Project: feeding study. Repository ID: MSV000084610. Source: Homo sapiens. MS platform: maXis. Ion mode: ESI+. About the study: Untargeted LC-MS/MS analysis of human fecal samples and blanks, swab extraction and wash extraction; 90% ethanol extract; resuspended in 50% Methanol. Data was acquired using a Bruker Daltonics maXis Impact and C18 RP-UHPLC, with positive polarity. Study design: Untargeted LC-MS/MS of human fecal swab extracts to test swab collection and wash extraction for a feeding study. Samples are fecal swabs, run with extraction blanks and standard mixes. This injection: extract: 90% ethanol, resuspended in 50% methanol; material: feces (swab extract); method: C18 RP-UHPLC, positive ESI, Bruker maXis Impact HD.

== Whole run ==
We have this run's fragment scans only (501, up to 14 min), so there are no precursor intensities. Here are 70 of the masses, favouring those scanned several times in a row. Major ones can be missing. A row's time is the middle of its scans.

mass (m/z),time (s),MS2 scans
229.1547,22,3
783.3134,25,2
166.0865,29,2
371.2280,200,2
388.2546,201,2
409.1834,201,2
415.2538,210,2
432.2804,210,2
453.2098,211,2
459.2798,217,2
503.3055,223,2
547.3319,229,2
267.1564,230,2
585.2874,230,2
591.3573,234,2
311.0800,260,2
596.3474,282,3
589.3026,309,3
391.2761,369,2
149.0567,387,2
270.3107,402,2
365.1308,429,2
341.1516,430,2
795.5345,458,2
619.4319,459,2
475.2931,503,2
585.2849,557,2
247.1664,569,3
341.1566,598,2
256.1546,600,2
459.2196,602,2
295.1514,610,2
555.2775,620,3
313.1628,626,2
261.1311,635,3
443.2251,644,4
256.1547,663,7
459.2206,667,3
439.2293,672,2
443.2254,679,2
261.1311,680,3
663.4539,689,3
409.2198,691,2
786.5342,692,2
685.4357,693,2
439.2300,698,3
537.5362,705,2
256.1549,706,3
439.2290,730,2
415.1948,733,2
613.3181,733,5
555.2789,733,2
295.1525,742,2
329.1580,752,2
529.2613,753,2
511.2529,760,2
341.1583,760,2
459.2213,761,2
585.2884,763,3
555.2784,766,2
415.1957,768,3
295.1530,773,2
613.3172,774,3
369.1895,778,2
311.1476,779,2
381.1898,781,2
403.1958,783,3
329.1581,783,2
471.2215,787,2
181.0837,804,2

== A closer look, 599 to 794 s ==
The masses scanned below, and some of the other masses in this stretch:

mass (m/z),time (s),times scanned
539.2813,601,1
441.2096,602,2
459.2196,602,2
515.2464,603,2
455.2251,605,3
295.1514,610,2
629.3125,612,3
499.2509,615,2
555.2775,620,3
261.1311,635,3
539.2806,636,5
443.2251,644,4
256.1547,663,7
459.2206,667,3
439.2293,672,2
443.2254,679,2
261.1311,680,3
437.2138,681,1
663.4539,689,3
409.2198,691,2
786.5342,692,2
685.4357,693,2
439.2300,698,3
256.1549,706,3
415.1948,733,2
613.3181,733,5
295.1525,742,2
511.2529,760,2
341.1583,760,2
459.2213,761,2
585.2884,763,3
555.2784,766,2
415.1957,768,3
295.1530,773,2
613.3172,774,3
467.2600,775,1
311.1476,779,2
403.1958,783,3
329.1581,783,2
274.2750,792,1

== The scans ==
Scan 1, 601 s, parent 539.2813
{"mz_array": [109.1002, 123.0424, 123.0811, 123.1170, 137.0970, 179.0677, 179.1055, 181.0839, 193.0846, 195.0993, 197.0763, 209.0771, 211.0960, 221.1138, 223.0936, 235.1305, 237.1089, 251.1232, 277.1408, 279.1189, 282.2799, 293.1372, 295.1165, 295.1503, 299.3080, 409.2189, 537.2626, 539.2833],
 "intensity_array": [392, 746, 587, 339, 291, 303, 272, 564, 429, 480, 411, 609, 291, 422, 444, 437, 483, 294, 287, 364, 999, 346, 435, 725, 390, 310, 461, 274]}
Best ion formula, uncertain: C26H44NaO10+. The call may need more than this one scan.
Annotated peaks:
123.1170 C9H15+
137.0970 C9H13O+
221.1138 C11H18NaO3+
223.0936 C10H16NaO4+
251.1232 C12H20NaO4+
539.2833 C26H44NaO10+ precursor

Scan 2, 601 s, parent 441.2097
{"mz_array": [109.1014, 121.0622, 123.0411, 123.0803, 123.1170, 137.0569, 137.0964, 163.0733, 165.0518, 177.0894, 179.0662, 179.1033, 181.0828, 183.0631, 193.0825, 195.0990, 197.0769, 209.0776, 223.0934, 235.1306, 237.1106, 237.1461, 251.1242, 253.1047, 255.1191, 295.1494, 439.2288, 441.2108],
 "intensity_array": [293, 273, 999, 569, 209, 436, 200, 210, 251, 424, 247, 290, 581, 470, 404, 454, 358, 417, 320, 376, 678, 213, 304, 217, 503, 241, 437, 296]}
Likely formula C20H34O9 ([M+Na]+, ion C20H34NaO9+). This scan alone may not settle the call.
Annotated peaks:
109.1014 C8H13+
121.0622 C6H10NaO+
123.1170 C9H15+
137.0964 C9H13O+
163.0733 C8H12NaO2+
165.0518 C7H10NaO3+
179.1033 C9H16NaO2+
223.0934 C10H16NaO4+
251.1242 C12H20NaO4+
441.2108 C20H34NaO9+ precursor

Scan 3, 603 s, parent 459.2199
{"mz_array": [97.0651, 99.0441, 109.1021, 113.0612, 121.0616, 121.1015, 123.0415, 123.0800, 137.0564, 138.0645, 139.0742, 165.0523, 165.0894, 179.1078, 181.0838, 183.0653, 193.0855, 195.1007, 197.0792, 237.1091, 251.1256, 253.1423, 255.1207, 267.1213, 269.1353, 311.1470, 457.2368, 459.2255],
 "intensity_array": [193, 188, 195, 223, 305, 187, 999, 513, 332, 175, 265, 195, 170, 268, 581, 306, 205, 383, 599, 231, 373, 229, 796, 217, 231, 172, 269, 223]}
Best ion formula, uncertain: C20H36NaO10+. Another ion of the same compound would help confirm this.
Annotated peaks:
97.0651 C6H9O+
99.0441 C5H7O2+
109.1021 C8H13+
113.0612 C6H9O2+
121.0616 C6H10NaO+
121.1015 C9H13+
165.0523 C7H10NaO3+
179.1078 C11H15O2+
269.1353 C12H22NaO5+
311.1470 C14H24NaO6+
459.2255 C20H36NaO10+ precursor

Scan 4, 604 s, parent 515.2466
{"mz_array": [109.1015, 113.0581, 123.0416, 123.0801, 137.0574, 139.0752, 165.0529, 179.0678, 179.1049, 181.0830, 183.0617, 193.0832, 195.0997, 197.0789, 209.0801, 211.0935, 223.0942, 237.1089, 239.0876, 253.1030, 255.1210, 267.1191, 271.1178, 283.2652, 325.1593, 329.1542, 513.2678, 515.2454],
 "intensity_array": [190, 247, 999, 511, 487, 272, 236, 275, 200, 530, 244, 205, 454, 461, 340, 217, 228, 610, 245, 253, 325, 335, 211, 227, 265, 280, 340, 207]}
Best ion formula, uncertain: C21H35N6O9+. The call may need more than this one scan.
Annotated peaks:
109.1015 C8H13+
139.0752 C8H11O2+
515.2454 C21H35N6O9+ precursor

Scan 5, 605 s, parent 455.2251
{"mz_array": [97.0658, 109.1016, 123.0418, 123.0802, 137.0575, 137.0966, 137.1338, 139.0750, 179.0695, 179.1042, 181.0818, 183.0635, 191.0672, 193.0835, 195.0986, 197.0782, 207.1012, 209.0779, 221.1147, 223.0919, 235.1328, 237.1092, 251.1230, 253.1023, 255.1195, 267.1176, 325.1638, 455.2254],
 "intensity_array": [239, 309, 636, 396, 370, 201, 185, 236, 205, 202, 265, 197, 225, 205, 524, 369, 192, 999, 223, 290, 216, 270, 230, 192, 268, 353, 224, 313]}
Likely formula C21H36O9 ([M+Na]+, ion C21H36NaO9+). This scan alone may not settle the call.
Annotated peaks:
97.0658 C6H9O+
109.1016 C8H13+
137.0966 C9H13O+
137.1338 C10H17+
139.0750 C8H11O2+
179.1042 C9H16NaO2+
191.0672 C9H12NaO3+
221.1147 C11H18NaO3+
223.0919 C10H16NaO4+
251.1230 C12H20NaO4+
253.1023 C11H18NaO5+
455.2254 C21H36NaO9+ precursor

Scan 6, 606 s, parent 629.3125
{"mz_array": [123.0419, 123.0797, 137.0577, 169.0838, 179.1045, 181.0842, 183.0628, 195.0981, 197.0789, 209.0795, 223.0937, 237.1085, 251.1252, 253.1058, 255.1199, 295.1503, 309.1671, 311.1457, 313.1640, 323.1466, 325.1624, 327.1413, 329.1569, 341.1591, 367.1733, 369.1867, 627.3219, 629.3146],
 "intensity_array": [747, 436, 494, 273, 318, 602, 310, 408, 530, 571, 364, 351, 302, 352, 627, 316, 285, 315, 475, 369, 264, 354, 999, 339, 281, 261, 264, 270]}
Candidate ion formulas, none certain: C29H50NaO13+, score 0.09. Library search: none.

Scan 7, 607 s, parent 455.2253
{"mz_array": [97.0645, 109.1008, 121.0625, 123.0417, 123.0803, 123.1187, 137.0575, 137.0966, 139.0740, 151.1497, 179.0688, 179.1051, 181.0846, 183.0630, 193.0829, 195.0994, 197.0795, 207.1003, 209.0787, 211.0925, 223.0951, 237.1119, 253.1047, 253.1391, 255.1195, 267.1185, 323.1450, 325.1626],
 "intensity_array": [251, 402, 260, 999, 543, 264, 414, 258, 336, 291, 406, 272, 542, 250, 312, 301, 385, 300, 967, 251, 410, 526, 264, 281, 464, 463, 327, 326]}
Likely formula C21H36O9 ([M+Na]+, ion C21H36NaO9+). This scan alone may not settle the call.
Annotated peaks:
97.0645 C6H9O+
109.1008 C8H13+
121.0625 C6H10NaO+
137.0966 C9H13O+
151.1497 C11H19+
211.0925 C9H16NaO4+
253.1391 C12H22NaO4+
323.1450 C15H24NaO6+

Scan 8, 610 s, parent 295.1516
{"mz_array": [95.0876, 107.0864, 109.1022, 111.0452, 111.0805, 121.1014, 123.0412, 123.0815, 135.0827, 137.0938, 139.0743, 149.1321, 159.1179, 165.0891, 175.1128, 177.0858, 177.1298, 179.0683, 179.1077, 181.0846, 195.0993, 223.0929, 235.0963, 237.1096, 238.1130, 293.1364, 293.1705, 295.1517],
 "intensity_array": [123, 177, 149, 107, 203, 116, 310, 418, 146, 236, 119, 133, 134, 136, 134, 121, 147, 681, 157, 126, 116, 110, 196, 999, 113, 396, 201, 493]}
Best ion formula, uncertain: C14H24NaO5+. This scan alone may not settle the call.
Annotated peaks:
107.0864 C8H11+
109.1022 C8H13+
111.0452 C6H7O2+
111.0805 C7H11O+
121.1014 C9H13+
137.0938 C7H14NaO+
149.1321 C11H17+
159.1179 C12H15+
165.0891 C8H14NaO2+
175.1128 C12H15O+
179.1077 C11H15O2+
223.0929 C10H16NaO4+ loss of C4H8O
235.0963 C11H16NaO4+ loss of C3H8O

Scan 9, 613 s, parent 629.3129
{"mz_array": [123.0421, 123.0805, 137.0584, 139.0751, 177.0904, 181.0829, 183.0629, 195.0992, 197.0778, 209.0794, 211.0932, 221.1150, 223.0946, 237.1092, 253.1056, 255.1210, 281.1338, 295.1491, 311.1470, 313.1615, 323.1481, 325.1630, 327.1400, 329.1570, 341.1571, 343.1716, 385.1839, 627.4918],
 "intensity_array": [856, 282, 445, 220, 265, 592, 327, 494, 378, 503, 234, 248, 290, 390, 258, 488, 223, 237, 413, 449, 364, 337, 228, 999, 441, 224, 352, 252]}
Candidate ion formulas, none certain: C29H50NaO13+, score 0.10. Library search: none.

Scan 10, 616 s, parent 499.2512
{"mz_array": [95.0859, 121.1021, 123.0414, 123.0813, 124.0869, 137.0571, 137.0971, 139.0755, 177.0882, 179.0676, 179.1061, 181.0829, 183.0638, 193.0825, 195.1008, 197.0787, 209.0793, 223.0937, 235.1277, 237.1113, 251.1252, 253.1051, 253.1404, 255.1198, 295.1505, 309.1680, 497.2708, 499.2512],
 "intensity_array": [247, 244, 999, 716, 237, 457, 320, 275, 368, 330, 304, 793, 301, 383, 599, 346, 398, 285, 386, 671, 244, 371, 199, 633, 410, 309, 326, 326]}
Low-mass fragments fit 121.1021 C9H13+, 95.0859 C7H11+. No formula scored well. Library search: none.

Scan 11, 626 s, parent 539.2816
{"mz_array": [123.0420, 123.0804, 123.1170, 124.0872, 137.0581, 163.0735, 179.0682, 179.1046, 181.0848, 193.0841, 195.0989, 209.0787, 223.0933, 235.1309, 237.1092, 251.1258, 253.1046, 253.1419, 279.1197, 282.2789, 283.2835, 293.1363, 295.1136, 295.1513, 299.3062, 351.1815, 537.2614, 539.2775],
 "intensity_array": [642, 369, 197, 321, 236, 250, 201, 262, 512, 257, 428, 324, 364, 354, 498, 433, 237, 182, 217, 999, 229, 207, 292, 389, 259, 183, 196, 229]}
Low-mass fragments fit 123.1170 C9H15+. No formula scored well. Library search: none.

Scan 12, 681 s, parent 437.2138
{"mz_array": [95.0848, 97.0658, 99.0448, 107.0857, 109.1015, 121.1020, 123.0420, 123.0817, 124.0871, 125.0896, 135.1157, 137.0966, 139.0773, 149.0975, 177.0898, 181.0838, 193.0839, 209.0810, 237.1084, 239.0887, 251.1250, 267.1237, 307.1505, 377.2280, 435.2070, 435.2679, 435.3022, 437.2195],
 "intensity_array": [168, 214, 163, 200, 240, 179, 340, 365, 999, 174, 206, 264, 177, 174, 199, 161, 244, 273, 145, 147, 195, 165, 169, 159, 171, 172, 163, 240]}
Low-mass fragments fit 121.1020 C9H13+, 109.1015 C8H13+, 107.0857 C8H11+. No formula scored well. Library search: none.

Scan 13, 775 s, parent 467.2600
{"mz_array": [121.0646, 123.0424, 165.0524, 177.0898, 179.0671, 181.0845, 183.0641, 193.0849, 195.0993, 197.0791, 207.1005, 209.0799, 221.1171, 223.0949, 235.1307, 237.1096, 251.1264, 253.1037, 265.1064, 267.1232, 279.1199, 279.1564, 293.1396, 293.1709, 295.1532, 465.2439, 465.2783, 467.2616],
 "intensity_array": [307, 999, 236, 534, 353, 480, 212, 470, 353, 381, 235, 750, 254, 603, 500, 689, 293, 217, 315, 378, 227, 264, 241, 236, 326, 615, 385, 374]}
Candidate ion formulas, none certain: C23H40NaO8+, score 0.10. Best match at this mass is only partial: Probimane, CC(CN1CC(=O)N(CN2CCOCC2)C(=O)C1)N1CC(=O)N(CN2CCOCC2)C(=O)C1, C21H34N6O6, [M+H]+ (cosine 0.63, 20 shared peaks).

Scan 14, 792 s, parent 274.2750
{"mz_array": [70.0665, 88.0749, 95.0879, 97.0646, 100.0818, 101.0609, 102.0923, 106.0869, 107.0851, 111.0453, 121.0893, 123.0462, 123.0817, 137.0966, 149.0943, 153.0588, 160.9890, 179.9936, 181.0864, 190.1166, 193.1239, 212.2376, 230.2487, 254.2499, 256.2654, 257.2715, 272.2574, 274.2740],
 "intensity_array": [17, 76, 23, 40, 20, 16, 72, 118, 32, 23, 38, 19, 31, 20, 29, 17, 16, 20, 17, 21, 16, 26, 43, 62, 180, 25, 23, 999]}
The ion is C16H36NO2+.
Annotated peaks:
70.0665 C4H8N+
88.0749 C4H10NO+
97.0646 C6H9O+
101.0609 C5H9O2+
102.0923 C5H12NO+
106.0869 C4H12NO2+
107.0851 C8H11+
212.2376 C14H30N+ loss of C2H6O2
230.2487 C14H32NO+ loss of C2H4O
256.2654 C16H34NO+ loss of H2O
274.2740 C16H36NO2+ precursor
Candidates, with the chance of each:
48% Lauryldiethanolamine, CCCCCCCCCCCCN(CCO)CCO as [M+H]+
14% Palmitic acid, CCCCCCCCCCCCCCCC(=O)O as [M+NH4]+
38% none of these

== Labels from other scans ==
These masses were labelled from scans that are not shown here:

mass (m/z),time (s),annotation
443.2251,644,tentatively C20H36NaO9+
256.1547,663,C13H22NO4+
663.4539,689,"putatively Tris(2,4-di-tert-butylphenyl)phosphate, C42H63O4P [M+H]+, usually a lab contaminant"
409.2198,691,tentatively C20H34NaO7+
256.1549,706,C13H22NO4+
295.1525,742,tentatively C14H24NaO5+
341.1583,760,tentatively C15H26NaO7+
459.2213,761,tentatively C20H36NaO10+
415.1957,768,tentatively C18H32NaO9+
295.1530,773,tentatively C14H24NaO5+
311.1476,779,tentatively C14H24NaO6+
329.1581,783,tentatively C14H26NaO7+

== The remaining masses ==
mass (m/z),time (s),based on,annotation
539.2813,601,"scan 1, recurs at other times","tentatively C26H44NaO10+ (perhaps background, or a peak's tail)"
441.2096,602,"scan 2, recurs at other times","probably C20H34O9 [M+Na]+ (perhaps background, or a peak's tail)"
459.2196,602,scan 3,tentatively C20H36NaO10+
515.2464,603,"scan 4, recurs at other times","tentatively C21H35N6O9+ (perhaps background, or a peak's tail)"
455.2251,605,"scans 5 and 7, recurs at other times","probably C21H36O9 [M+Na]+ (perhaps background, or a peak's tail)"
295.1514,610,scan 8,tentatively C14H24NaO5+
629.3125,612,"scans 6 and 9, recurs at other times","no label (perhaps background, or a peak's tail)"
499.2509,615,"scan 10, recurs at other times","no label (perhaps background, or a peak's tail)"
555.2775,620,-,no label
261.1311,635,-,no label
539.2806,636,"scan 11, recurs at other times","no label (perhaps background, or a peak's tail)"
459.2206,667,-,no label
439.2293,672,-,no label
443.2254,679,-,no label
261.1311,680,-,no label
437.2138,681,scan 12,no label
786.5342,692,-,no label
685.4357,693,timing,"probably [M+Na]+ of the molecule that gives 663.4539 (putatively Tris(2,4-di-tert-butylphenyl)phosphate), usually a lab contaminant"
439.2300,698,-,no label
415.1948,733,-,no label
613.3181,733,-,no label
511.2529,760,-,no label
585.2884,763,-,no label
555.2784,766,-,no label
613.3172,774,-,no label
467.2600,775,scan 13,no label
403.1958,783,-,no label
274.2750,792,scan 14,C16H36NO2+

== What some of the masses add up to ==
- At 689 s, 2 masses probably come from one molecule, putatively Tris(2,4-di-tert-butylphenyl)phosphate (C42H63O4P), usually a lab contaminant: 663.4539 [M+H]+ and 685.4357 [M+Na]+.